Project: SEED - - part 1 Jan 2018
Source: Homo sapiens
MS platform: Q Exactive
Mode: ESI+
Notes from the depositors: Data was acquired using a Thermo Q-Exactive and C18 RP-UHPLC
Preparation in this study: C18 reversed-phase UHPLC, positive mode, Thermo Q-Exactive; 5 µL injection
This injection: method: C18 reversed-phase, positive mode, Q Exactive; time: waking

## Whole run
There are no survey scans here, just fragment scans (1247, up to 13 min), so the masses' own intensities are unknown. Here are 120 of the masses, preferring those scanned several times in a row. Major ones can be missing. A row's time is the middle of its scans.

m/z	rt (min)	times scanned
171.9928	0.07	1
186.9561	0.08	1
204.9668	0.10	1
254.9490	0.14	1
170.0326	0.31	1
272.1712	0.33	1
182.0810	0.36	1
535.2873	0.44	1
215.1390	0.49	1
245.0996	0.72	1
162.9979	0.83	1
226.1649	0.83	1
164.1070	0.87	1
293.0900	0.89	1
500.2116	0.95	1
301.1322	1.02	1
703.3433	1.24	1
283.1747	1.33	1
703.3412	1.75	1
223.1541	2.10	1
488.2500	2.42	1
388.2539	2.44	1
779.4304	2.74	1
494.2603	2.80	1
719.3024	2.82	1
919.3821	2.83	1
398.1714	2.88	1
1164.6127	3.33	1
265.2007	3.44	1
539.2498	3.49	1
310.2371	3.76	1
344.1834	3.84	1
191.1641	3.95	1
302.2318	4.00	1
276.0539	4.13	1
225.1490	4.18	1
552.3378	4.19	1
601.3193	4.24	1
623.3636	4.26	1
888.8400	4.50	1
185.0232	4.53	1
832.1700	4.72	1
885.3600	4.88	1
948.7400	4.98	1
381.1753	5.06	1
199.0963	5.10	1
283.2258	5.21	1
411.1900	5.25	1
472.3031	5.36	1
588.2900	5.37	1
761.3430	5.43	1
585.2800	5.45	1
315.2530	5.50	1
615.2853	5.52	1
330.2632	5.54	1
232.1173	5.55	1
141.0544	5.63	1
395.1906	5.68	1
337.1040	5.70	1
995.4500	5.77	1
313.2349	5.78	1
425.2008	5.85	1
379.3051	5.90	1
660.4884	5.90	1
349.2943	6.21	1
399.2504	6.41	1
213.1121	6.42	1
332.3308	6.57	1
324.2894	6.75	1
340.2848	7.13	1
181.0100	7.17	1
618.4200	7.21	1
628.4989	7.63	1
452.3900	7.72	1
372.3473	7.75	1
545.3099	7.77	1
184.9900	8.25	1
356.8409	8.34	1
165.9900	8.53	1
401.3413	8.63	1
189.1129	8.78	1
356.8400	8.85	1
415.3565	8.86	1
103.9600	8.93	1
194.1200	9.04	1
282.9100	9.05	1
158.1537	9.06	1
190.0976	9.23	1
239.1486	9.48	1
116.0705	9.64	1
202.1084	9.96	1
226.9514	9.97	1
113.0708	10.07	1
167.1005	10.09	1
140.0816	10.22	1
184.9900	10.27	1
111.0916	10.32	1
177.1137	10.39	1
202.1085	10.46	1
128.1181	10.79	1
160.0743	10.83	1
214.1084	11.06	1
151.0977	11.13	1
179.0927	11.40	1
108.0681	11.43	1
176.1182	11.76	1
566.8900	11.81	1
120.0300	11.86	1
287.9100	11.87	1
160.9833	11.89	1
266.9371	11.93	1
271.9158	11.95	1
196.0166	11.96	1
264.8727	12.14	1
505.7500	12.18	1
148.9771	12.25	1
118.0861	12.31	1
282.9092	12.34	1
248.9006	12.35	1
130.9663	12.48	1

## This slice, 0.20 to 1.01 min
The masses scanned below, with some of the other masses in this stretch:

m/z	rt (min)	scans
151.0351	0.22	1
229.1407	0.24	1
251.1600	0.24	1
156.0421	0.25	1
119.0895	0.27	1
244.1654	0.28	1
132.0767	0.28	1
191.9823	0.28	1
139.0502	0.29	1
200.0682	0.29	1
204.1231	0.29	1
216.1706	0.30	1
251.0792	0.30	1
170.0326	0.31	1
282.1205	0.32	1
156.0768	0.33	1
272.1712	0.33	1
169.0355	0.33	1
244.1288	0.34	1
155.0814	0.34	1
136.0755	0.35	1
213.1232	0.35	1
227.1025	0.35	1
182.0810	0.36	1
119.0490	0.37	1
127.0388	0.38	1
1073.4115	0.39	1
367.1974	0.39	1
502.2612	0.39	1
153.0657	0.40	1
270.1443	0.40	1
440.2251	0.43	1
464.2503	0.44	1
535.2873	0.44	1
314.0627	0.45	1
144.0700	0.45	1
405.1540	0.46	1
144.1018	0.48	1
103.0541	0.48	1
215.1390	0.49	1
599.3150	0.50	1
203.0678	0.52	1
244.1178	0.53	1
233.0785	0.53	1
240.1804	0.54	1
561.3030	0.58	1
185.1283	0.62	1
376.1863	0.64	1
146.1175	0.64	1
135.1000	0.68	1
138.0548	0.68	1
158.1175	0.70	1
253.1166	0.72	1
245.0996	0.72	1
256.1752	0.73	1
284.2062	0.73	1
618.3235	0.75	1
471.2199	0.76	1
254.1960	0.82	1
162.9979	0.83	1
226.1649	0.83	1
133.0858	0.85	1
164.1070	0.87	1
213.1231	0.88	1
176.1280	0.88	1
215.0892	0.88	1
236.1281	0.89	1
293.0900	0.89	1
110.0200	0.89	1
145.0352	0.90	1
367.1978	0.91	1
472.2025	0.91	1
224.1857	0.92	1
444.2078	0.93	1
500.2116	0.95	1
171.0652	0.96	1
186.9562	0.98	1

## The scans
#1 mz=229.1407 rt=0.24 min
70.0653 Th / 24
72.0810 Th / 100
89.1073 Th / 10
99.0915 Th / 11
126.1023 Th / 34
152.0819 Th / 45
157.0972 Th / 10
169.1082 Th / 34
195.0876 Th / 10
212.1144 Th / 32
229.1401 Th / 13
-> Best ion formula, uncertain: C8H17N6O2+.
Fragment ions:
  m/z 70.0653 C4H8N+
  m/z 72.0810 C4H10N+
  m/z 89.1073 C4H13N2+
  m/z 99.0915 C5H11N2+
  m/z 126.1023 C6H12N3+
  m/z 152.0819 C7H10N3O+ loss of CH7N3O
  m/z 169.1082 C7H13N4O+ loss of CH4N2O
  m/z 212.1144 C8H14N5O2+ loss of NH3
  m/z 229.1401 C8H17N6O2+ precursor

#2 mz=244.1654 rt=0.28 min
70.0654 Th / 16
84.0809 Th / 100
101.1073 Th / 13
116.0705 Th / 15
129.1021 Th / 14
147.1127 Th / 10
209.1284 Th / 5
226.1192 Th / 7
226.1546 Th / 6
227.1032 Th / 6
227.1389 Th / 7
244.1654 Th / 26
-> Formula C11H21N3O3, ion [M+H]+. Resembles Lysylproline (NCCCCC(N)C(=O)N1CCCC1C(=O)O) but not peak for peak; possibly an isomer.
Fragment ions:
  m/z 70.0654 C4H8N+
  m/z 84.0809 C5H10N+
  m/z 101.1073 C5H13N2+
  m/z 116.0705 C5H10NO2+
  m/z 129.1021 C6H13N2O+
  m/z 147.1127 C6H15N2O2+ loss of C5H7NO
  m/z 209.1284 C11H17N2O2+ loss of H2O + NH3
  m/z 226.1546 C11H20N3O2+ loss of H2O
  m/z 227.1389 C11H19N2O3+ loss of NH3
  m/z 244.1654 C11H22N3O3+ precursor

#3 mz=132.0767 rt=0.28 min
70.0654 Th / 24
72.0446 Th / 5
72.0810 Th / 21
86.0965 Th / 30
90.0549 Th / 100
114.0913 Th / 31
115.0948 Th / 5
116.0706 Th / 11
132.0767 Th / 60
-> [M+H]+ of C4H9N3O2, probably Creatine, CN(CC(=O)O)C(=N)N.

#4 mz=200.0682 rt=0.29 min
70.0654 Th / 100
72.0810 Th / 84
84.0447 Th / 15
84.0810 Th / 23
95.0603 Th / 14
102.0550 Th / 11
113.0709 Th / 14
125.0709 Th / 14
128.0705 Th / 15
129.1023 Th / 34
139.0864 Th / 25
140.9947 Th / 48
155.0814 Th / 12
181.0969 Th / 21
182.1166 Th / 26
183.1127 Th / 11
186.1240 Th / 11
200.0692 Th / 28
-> Ion C7H15KNO3+, likely [M+K]+ of C7H15NO3; structure open. This ion alone may not settle the call.
Fragment ions:
  m/z 70.0654 C4H8N+
  m/z 72.0810 C4H10N+
  m/z 84.0447 C4H6NO+
  m/z 84.0810 C5H10N+
  m/z 102.0550 C4H8NO2+ loss of C3H7KO
  m/z 128.0705 C6H10NO2+
  m/z 140.9947 C4H6KO3+ loss of C3H9N
  m/z 200.0692 C7H15KNO3+ precursor

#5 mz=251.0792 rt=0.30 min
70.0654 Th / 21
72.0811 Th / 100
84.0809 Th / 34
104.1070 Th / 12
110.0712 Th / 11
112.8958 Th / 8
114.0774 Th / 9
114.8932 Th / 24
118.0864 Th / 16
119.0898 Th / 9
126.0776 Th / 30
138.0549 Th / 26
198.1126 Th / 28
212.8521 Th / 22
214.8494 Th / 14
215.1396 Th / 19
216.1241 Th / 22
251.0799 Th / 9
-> Best ion formula, uncertain: C10H16KN2O3+. This ion alone may not settle the call.
Fragment ions:
  m/z 70.0654 C4H8N+
  m/z 72.0811 C4H10N+
  m/z 84.0809 C5H10N+
  m/z 104.1070 C5H14NO+
  m/z 118.0864 C5H12NO2+
  m/z 138.0549 C7H8NO2+
  m/z 198.1126 C10H16NO3+ loss of KN
  m/z 251.0799 C10H16KN2O3+ precursor

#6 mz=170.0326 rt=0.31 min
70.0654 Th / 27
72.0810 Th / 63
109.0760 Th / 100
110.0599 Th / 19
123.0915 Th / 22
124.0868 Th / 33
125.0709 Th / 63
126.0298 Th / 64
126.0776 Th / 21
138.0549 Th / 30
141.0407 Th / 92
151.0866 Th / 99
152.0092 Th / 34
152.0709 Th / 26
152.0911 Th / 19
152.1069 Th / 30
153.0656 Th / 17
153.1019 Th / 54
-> Elutes with scan 3, and the two masses fit one molecule, C4H9N3O2, as [M+H]+ there and [M+K]+ here. So this ion is probably C4H9KN3O2+.

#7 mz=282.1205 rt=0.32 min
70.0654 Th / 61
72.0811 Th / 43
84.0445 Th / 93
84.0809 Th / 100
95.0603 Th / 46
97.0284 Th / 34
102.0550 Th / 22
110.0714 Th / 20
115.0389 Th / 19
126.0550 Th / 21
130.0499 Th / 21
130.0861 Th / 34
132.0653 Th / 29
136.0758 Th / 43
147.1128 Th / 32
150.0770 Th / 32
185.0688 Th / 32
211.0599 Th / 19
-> Appears at about the same time as scan 2, and together they fit one molecule, C11H21N3O3, as [M+H]+ there and [M+K]+ here. Going by this scan only: Small ions: 147.1128 C6H15N2O2+, 136.0758 C8H10NO+, 132.0653 C5H10NO3+, 130.0499 C5H8NO3+, 126.0550 C6H8NO2+, 115.0389 C5H7O3+, 102.0550 C4H8NO2+, 97.0284 C5H5O2+, 95.0603 C5H7N2+, 84.0809 C5H10N+, 84.0445 C4H6NO+, 72.0811 C4H10N+, 70.0654 C4H8N+. Ranked ion formulas (unconfirmed): C11H16N5O4+ 0.25. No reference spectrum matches.

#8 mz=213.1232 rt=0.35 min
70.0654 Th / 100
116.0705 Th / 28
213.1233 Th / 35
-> [M+H]+ of C10H16N2O3; probably Pro-Pro, O=C(O)C1CCCN1C(=O)C1CCCN1 or a near isomer.
Fragment ions:
  m/z 70.0654 C4H8N+
  m/z 116.0705 C5H10NO2+ loss of C5H7NO
  m/z 213.1233 C10H17N2O3+ precursor

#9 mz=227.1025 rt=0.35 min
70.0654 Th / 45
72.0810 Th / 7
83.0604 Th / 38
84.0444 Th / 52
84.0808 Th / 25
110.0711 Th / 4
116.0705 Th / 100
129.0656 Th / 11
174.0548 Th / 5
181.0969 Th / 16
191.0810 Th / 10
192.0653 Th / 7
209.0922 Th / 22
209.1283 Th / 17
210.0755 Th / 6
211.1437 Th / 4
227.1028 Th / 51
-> Composition C10H15N2O4+; not identified further. Likely class: Carboxylic acids and derivatives.
Fragment ions:
  m/z 70.0654 C4H8N+
  m/z 72.0810 C4H10N+
  m/z 83.0604 C4H7N2+
  m/z 84.0444 C4H6NO+
  m/z 84.0808 C5H10N+
  m/z 116.0705 C5H10NO2+
  m/z 129.0656 C5H9N2O2+ loss of C5H6O2
  m/z 174.0548 C10H8NO2+ loss of 2 H2O + NH3
  m/z 181.0969 C9H13N2O2+ loss of CH2O2
  m/z 191.0810 C10H11N2O2+ loss of 2 H2O
  m/z 192.0653 C10H10NO3+ loss of H2O + NH3
  m/z 209.0922 C10H13N2O3+ loss of H2O
  m/z 210.0755 C10H12NO4+ loss of NH3
  m/z 227.1028 C10H15N2O4+ precursor

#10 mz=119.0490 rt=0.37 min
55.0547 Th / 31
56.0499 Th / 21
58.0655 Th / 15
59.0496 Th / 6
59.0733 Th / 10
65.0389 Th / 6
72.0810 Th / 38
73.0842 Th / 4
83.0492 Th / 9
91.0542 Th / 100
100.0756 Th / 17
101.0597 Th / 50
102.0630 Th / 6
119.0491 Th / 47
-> Best ion formula, uncertain: C8H7O+. May be an in-source fragment.

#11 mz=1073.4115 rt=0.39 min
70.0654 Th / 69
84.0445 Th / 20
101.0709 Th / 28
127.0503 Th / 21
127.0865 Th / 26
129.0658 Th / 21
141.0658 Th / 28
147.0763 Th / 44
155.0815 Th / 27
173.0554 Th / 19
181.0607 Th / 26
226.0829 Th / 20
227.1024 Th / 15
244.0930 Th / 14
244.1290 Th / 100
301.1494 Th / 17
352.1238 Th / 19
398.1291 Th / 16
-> Small ions: 173.0554 C6H9N2O4+, 155.0815 C7H11N2O2+, 147.0763 C5H11N2O3+, 141.0658 C6H9N2O2+, 129.0658 C5H9N2O2+, 127.0865 C6H11N2O+, 127.0503 C5H7N2O2+, 101.0709 C4H9N2O+, 84.0445 C4H6NO+, 70.0654 C4H8N+. No formula scored well. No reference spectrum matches.

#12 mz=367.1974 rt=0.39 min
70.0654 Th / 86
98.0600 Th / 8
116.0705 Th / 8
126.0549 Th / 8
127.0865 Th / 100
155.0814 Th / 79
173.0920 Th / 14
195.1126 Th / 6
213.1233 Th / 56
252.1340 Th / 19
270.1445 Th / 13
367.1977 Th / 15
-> [M+H]+ of C17H26N4O5; a weak lead is NCC(=O)N1CCCC1C(=O)N1CCCC1C(=O)N1CCCC1C(=O)O or something close to it.
Fragment ions:
  m/z 70.0654 C4H8N+
  m/z 98.0600 C5H8NO+
  m/z 116.0705 C5H10NO2+
  m/z 126.0549 C6H8NO2+
  m/z 127.0865 C6H11N2O+
  m/z 155.0814 C7H11N2O2+
  m/z 173.0920 C7H13N2O3+
  m/z 195.1126 C10H15N2O2+
  m/z 213.1233 C10H17N2O3+
  m/z 252.1340 C12H18N3O3+
  m/z 270.1445 C12H20N3O4+ loss of C5H7NO
  m/z 367.1977 C17H27N4O5+ precursor

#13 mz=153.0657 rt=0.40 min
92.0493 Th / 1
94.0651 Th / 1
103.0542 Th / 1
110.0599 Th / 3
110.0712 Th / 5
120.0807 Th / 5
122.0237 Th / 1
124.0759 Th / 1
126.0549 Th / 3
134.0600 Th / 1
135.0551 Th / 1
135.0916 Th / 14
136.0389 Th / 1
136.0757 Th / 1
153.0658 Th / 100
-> Composition C7H9N2O2+; not identified further.

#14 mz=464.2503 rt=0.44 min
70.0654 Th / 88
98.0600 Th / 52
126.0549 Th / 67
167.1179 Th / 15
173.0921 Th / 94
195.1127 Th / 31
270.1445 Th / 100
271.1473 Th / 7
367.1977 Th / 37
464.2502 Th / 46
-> [M+H]+ of C22H33N5O6; a weak lead is O=C(O)CNC(=O)C1CCCN1C(=O)C1CCCN1C(=O)C1CCCN1C(=O)C1CCCN1 or something close to it. Likely class: Polypeptides.
Fragment ions:
  m/z 70.0654 C4H8N+
  m/z 98.0600 C5H8NO+
  m/z 126.0549 C6H8NO2+
  m/z 167.1179 C9H15N2O+
  m/z 173.0921 C7H13N2O3+
  m/z 195.1127 C10H15N2O2+
  m/z 270.1445 C12H20N3O4+
  m/z 367.1977 C17H27N4O5+ loss of C5H7NO
  m/z 464.2502 C22H34N5O6+ precursor

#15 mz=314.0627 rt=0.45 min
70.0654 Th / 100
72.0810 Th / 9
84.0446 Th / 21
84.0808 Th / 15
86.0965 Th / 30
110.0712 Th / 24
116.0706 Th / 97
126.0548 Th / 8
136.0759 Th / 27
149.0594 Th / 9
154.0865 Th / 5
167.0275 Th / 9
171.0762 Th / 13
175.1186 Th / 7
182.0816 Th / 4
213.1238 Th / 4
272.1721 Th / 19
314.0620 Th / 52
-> Ranked ion formulas (unconfirmed): C12H16N3O3S2+ 0.55. If right, neutral C12H15N3O3S2, [M+H]+. Under C12H16N3O3S2+: assigned ions: 182.0816 C9H12NO3+, 171.0762 C7H11N2O3+, 167.0275 C7H7N2OS+, 154.0865 C8H12NO2+, 149.0594 C9H9O2+, 136.0759 C8H10NO+, 126.0548 C6H8NO2+, 116.0706 C5H10NO2+, 110.0712 C5H8N3+, 86.0965 C5H12N+, 84.0808 C5H10N+, 84.0446 C4H6NO+, 72.0810 C4H10N+, 70.0654 C4H8N+. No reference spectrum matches.

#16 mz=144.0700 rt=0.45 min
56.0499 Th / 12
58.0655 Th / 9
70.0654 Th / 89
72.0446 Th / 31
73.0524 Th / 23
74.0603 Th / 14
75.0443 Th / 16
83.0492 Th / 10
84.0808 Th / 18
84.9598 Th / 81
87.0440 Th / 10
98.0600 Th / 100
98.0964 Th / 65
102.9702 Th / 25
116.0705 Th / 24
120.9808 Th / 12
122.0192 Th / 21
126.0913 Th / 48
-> Small ions: 98.0964 C6H12N+, 84.0808 C5H10N+, 70.0654 C4H8N+. No formula scored well. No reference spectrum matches.

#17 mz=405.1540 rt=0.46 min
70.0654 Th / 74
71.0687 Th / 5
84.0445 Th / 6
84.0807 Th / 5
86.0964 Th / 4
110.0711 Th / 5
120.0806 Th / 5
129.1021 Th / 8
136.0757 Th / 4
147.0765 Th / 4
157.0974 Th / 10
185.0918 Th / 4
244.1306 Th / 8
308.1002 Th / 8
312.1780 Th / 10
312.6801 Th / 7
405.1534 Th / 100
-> Elutes with scan 12, and the two masses fit one molecule, C17H26N4O5, as [M+H]+ there and [M+K]+ here. The ion is then C17H26KN4O5+.
Fragment ions:
  m/z 70.0654 C4H8N+
  m/z 84.0445 C4H6NO+
  m/z 84.0807 C5H10N+
  m/z 86.0964 C5H12N+
  m/z 110.0711 C5H8N3+
  m/z 120.0806 C8H10N+
  m/z 129.1021 C6H13N2O+
  m/z 136.0757 C8H10NO+
  m/z 147.0765 C5H11N2O3+
  m/z 157.0974 C7H13N2O2+
  m/z 185.0918 C8H13N2O3+
  m/z 308.1002 C12H19KN3O4+ loss of C5H7NO
  m/z 312.1780 C14H24N4O4+•
  m/z 405.1534 C17H26KN4O5+ precursor

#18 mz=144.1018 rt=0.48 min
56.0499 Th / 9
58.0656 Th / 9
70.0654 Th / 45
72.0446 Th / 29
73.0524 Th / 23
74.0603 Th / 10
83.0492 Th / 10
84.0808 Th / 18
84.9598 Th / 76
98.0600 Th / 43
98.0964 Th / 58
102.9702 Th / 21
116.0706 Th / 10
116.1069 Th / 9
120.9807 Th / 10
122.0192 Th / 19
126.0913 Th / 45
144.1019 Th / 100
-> Composition C7H14NO2+; not identified further.
Fragment ions:
  m/z 56.0499 C3H6N+ loss of C4H8O2
  m/z 58.0656 C3H8N+ loss of C4H6O2
  m/z 70.0654 C4H8N+ loss of C3H6O2
  m/z 72.0446 C3H6NO+ loss of C4H8O
  m/z 74.0603 C3H8NO+ loss of C4H6O
  m/z 83.0492 C5H7O+ loss of C2H7NO
  m/z 84.0808 C5H10N+ loss of C2H4O2
  m/z 98.0600 C5H8NO+ loss of C2H6O
  m/z 98.0964 C6H12N+ loss of CH2O2
  m/z 116.0706 C5H10NO2+ loss of C2H4
  m/z 116.1069 C6H14NO+ loss of CO
  m/z 126.0913 C7H12NO+ loss of H2O
  m/z 144.1019 C7H14NO2+ precursor

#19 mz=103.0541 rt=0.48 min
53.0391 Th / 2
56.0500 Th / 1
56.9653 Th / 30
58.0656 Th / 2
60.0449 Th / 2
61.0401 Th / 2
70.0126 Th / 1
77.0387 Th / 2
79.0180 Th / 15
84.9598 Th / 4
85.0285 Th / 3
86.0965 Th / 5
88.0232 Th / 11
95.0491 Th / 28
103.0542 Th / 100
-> Small ions: 77.0387 C6H5+, 53.0391 C4H5+. No formula scored well. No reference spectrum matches.

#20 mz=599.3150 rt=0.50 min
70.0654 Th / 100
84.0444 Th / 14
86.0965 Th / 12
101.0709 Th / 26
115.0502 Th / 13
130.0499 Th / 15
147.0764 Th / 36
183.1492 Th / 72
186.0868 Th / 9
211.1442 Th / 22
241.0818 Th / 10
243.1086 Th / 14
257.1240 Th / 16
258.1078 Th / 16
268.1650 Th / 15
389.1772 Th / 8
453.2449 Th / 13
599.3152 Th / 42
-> Ion C25H43N8O9+, likely [M+H]+ of C25H42N8O9; structure open.
Fragment ions:
  m/z 70.0654 C4H8N+
  m/z 84.0444 C4H6NO+
  m/z 86.0965 C5H12N+
  m/z 101.0709 C4H9N2O+
  m/z 115.0502 C4H7N2O2+
  m/z 130.0499 C5H8NO3+
  m/z 147.0764 C5H11N2O3+
  m/z 183.1492 C10H19N2O+
  m/z 186.0868 C7H12N3O3+
  m/z 211.1442 C11H19N2O2+
  m/z 241.0818 C10H13N2O5+
  m/z 243.1086 C9H15N4O4+
  m/z 258.1078 C10H16N3O5+
  m/z 268.1650 C13H22N3O3+
  m/z 389.1772 C14H25N6O7+
  m/z 453.2449 C20H33N6O6+
  m/z 599.3152 C25H43N8O9+ precursor

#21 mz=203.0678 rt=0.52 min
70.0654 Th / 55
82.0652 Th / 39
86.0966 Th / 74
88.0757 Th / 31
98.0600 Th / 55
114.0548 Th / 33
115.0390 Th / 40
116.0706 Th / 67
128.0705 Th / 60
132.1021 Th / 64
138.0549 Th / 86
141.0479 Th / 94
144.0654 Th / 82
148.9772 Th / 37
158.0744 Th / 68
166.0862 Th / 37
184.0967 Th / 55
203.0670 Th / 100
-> Small ions: 144.0654 C6H10NO3+, 138.0549 C7H8NO2+, 128.0705 C6H10NO2+, 116.0706 C5H10NO2+, 115.0390 C5H7O3+, 114.0548 C5H8NO2+, 98.0600 C5H8NO+, 88.0757 C4H10NO+, 86.0966 C5H12N+, 82.0652 C5H8N+, 70.0654 C4H8N+. No formula scored well. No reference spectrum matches.

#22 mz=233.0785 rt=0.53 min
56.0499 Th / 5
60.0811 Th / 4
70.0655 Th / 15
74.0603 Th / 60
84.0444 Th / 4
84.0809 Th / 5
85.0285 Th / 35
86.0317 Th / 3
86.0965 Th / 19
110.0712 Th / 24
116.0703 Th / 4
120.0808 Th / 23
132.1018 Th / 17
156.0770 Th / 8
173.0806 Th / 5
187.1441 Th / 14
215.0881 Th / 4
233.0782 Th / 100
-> Small ions: 116.0703 C5H10NO2+, 110.0712 C5H8N3+, 86.0965 C5H12N+, 85.0285 C4H5O2+, 84.0809 C5H10N+, 84.0444 C4H6NO+, 74.0603 C3H8NO+, 70.0655 C4H8N+, 60.0811 C3H10N+, 56.0499 C3H6N+. No formula scored well. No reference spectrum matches.

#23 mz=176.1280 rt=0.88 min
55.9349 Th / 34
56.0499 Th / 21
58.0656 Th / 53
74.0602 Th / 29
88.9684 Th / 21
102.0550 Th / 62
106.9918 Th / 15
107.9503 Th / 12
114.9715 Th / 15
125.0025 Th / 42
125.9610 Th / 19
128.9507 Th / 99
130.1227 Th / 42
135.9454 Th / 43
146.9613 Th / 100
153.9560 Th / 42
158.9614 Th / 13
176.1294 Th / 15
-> Ion C8H18NO3+, likely [M+H]+ of C8H17NO3; structure open. Some main peaks are unassigned, so the spectrum may be mixed.

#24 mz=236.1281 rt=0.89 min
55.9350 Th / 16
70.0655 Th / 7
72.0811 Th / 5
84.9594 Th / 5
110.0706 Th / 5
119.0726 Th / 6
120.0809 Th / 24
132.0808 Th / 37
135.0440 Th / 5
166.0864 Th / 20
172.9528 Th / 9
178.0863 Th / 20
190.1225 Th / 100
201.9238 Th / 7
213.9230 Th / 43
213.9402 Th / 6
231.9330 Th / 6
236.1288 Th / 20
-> [M+H]+ of C13H17NO3; best candidate, uncertain: 2-(3-oxobutylamino)-3-phenylpropanoic acid, CC(=O)CCNC(Cc1ccccc1)C(=O)O. Likely class: Carboxylic acids and derivatives.
Possible structures for C13H17NO3 [M+H]+ (probability):
  2-(3-oxobutylamino)-3-phenylpropanoic acid, CC(=O)CCNC(Cc1ccccc1)C(=O)O: 0.63
  something else: 0.37
Fragment ions:
  m/z 70.0655 C4H8N+
  m/z 72.0811 C4H10N+
  m/z 120.0809 C8H10N+
  m/z 132.0808 C9H10N+
  m/z 135.0440 C8H7O2+
  m/z 166.0864 C9H12NO2+ loss of C4H6O
  m/z 178.0863 C10H12NO2+ loss of C3H6O
  m/z 190.1225 C12H16NO+ loss of CH2O2
  m/z 236.1288 C13H18NO3+ precursor

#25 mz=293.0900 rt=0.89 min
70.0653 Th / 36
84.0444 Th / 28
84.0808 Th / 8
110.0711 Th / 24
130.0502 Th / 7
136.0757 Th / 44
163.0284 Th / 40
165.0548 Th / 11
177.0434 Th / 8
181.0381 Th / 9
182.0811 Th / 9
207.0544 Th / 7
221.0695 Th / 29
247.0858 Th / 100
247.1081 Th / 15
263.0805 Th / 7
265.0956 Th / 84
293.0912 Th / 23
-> Mass differences fit CO to 265.0956, CH2O2 to 247.0858. Small ions: 136.0757 C8H10NO+, 130.0502 C5H8NO3+, 110.0711 C5H8N3+, 84.0808 C5H10N+, 84.0444 C4H6NO+, 70.0653 C4H8N+. No formula scored well. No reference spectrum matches.

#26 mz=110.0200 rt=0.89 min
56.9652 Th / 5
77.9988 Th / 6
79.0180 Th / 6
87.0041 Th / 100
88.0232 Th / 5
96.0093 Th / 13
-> Likely inorganic or metal-containing ion.

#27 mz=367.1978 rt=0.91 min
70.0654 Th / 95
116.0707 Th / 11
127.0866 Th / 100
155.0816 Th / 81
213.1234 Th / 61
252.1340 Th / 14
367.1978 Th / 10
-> [M+H]+ of C17H26N4O5; a weak lead is NCC(=O)N1CCCC1C(=O)N1CCCC1C(=O)N1CCCC1C(=O)O or something close to it. Likely class: Polypeptides.
Fragment ions:
  m/z 70.0654 C4H8N+
  m/z 116.0707 C5H10NO2+
  m/z 127.0866 C6H11N2O+
  m/z 155.0816 C7H11N2O2+
  m/z 213.1234 C10H17N2O3+
  m/z 252.1340 C12H18N3O3+
  m/z 367.1978 C17H27N4O5+ precursor

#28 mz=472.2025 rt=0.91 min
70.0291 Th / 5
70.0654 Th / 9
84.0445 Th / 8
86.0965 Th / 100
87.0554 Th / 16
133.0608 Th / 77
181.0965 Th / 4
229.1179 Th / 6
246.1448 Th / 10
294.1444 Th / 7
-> Best ion formula, uncertain: C19H30N5O9+.
Possible structures for C19H29N5O9 [M+H]+ (probability):
  CC(C)CC(NC(=O)C(CC(=O)O)NC(=O)C1CCC(=O)N1)C(=O)NC(CC(N)=O)C(=O)O (in silico): 0.15
  something else: 0.85
Fragment ions:
  m/z 70.0291 C3H4NO+
  m/z 70.0654 C4H8N+
  m/z 84.0445 C4H6NO+
  m/z 86.0965 C5H12N+
  m/z 87.0554 C3H7N2O+
  m/z 133.0608 C4H9N2O3+
  m/z 181.0965 C9H13N2O2+
  m/z 229.1179 C10H17N2O4+
  m/z 246.1448 C10H20N3O4+
  m/z 294.1444 C14H20N3O4+

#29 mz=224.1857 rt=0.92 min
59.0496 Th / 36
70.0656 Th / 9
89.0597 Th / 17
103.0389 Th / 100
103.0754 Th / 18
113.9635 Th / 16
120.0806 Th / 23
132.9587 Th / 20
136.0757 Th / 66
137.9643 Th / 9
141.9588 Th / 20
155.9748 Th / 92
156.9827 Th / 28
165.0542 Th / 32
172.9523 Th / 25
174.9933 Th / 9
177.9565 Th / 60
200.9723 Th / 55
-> Best ion formula, uncertain: C10H26NO4+. The call may need more than this one scan. Some main peaks are unassigned, so the spectrum may be mixed.

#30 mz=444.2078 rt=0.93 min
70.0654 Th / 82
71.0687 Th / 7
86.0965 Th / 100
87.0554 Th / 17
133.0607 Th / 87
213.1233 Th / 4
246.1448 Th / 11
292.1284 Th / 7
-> Ion C18H30N5O8+, likely [M+H]+ of C18H29N5O8; structure open.
Possible structures for C18H29N5O8 [M+H]+ (probability):
  CC(C)CC(NC(=O)C(CO)NC(=O)C1CCC(=O)N1)C(=O)NC(CC(N)=O)C(=O)O (in silico): 0.16
  something else: 0.84
Fragment ions:
  m/z 70.0654 C4H8N+
  m/z 86.0965 C5H12N+
  m/z 87.0554 C3H7N2O+
  m/z 133.0607 C4H9N2O3+
  m/z 213.1233 C10H17N2O3+
  m/z 246.1448 C10H20N3O4+
  m/z 292.1284 C14H18N3O4+

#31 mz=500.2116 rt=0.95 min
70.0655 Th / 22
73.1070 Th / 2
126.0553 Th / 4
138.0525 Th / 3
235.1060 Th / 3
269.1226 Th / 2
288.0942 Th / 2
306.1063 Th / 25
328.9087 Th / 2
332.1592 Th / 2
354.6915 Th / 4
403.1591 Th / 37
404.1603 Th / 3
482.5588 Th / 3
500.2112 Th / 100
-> Ion C22H31N5NaO7+, likely [M+Na]+ of C22H31N5O7; structure open.
Possible structures for C22H31N5O7 [M+Na]+ (probability):
  O=C1CCC(C(=O)NCC(=O)N2CCCC2C(=O)N2CCCC2C(=O)N2CCCC2C(=O)O)N1 (in silico): 0.07
  O=C1CCC(C(=O)N2CCCC2C(=O)NCC(=O)N2CCCC2C(=O)N2CCCC2C(=O)O)N1 (in silico): 0.06
  something else: 0.87
Fragment ions:
  m/z 70.0655 C4H8N+
  m/z 126.0553 C6H8NO2+
  m/z 138.0525 C5H9NNaO2+
  m/z 235.1060 C10H16N2NaO3+
  m/z 269.1226 C9H18N4NaO4+
  m/z 306.1063 C12H17N3NaO5+
  m/z 500.2112 C22H31N5NaO7+ precursor

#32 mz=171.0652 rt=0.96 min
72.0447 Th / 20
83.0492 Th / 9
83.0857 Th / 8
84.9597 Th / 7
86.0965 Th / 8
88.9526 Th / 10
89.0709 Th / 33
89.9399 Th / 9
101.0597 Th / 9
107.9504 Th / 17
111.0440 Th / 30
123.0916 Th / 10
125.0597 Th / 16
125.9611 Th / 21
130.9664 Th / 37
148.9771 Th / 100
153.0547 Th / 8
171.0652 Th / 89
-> Best ion formula, uncertain: C8H11O4+. Some main peaks are unassigned, so the spectrum may be mixed.

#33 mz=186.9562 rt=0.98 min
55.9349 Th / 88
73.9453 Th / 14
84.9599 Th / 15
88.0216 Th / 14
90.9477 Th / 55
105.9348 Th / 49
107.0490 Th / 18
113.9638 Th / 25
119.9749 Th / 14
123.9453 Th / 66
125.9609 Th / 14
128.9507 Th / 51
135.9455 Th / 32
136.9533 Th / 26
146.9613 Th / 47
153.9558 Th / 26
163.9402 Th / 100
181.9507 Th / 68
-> Likely inorganic or metal-containing ion.

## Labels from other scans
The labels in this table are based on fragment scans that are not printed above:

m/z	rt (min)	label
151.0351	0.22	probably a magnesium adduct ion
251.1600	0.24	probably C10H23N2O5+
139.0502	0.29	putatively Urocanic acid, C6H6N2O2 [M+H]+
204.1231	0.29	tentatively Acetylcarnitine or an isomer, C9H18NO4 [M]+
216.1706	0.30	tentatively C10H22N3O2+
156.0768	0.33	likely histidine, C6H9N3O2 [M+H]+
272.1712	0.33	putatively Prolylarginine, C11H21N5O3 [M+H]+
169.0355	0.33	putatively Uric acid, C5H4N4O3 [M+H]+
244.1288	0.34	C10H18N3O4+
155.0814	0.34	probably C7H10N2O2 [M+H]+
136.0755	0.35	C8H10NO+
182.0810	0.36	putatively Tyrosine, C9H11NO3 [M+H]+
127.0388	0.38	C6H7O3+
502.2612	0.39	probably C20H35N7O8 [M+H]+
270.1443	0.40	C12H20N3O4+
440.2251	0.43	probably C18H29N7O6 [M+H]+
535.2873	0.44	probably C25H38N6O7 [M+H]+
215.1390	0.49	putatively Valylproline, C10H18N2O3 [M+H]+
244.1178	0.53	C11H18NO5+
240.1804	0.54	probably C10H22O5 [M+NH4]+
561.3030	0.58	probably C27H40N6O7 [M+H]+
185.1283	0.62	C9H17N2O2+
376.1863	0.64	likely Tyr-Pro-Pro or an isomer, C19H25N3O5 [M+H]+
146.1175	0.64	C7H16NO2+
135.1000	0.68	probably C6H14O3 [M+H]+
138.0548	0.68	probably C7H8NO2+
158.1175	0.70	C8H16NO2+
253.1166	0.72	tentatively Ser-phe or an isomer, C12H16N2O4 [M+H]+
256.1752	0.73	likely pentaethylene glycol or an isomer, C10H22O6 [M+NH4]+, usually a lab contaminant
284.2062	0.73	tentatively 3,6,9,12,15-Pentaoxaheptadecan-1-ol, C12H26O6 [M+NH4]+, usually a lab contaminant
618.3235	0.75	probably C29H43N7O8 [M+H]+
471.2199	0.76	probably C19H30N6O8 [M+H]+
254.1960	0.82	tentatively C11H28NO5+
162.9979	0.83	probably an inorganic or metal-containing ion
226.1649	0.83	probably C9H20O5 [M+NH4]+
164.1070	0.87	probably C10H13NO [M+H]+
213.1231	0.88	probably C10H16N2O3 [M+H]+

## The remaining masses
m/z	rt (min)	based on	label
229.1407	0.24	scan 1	tentatively C8H17N6O2+
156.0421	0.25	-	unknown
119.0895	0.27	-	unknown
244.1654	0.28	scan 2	tentatively Lysylproline or an isomer, C11H21N3O3 [M+H]+
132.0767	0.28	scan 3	likely Creatine, C4H9N3O2 [M+H]+
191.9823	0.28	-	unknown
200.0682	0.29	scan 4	probably C7H15NO3 [M+K]+
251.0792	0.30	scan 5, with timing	probably [M+K]+ of the molecule that gives 213.1232 (likely Pro-Pro or an isomer)
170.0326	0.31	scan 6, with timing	probably [M+K]+ of the molecule that gives 132.0767 (likely Creatine)
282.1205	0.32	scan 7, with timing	probably [M+K]+ of the molecule that gives 244.1654 (tentatively Lysylproline or an isomer)
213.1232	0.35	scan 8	likely Pro-Pro or an isomer, C10H16N2O3 [M+H]+
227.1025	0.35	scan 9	C10H15N2O4+
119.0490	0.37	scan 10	tentatively C8H7O+
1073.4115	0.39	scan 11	unknown
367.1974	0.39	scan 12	tentatively NCC(=O)N1CCCC1C(=O)N1CCCC1C(=O)N1CCCC1C(=O)O or an isomer, C17H26N4O5 [M+H]+
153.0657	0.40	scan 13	probably C7H9N2O2+
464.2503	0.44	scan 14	tentatively O=C(O)CNC(=O)C1CCCN1C(=O)C1CCCN1C(=O)C1CCCN1C(=O)C1CCCN1 or an isomer, C22H33N5O6 [M+H]+
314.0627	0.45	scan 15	unknown
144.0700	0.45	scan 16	unknown
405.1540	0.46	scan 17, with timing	probably [M+K]+ of the molecule that gives 367.1974 (tentatively NCC(=O)N1CCCC1C(=O)N1CCCC1C(=O)N1CCCC1C(=O)O or an isomer)
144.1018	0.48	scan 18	C7H14NO2+
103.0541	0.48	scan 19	unknown
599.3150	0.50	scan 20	probably C25H42N8O9 [M+H]+
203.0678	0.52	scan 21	unknown
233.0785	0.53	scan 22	unknown
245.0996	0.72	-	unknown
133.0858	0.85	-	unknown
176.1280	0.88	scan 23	probably C8H17NO3 [M+H]+ (the spectrum may be mixed)
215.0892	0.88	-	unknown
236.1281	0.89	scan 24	tentatively 2-(3-oxobutylamino)-3-phenylpropanoic acid, C13H17NO3 [M+H]+
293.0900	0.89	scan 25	unknown
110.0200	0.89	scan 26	probably an inorganic or metal-containing ion
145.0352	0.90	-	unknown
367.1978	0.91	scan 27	tentatively NCC(=O)N1CCCC1C(=O)N1CCCC1C(=O)N1CCCC1C(=O)O or an isomer, C17H26N4O5 [M+H]+
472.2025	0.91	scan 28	tentatively C19H30N5O9+
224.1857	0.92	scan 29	tentatively C10H26NO4+ (the spectrum may be mixed)
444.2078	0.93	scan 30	probably C18H29N5O8 [M+H]+
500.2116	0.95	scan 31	probably C22H31N5O7 [M+Na]+
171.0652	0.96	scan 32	tentatively C8H11O4+ (the spectrum may be mixed)
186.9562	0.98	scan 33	probably an inorganic or metal-containing ion

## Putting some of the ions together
- At 0.28 min, 2 masses probably come from one molecule, tentatively Lysylproline or an isomer (C11H21N3O3): 244.1654 [M+H]+ and 282.1205 [M+K]+.
- At 0.28 min, 2 masses probably come from one molecule, likely Creatine (C4H9N3O2): 132.0767 [M+H]+ and 170.0326 [M+K]+.
- At 0.35 min, 2 masses probably come from one molecule, likely Pro-Pro or an isomer (C10H16N2O3): 213.1232 [M+H]+ and 251.0792 [M+K]+.
- At 0.39 min, 2 masses probably come from one molecule, tentatively NCC(=O)N1CCCC1C(=O)N1CCCC1C(=O)N1CCCC1C(=O)O or an isomer (C17H26N4O5): 367.1974 [M+H]+ and 405.1540 [M+K]+.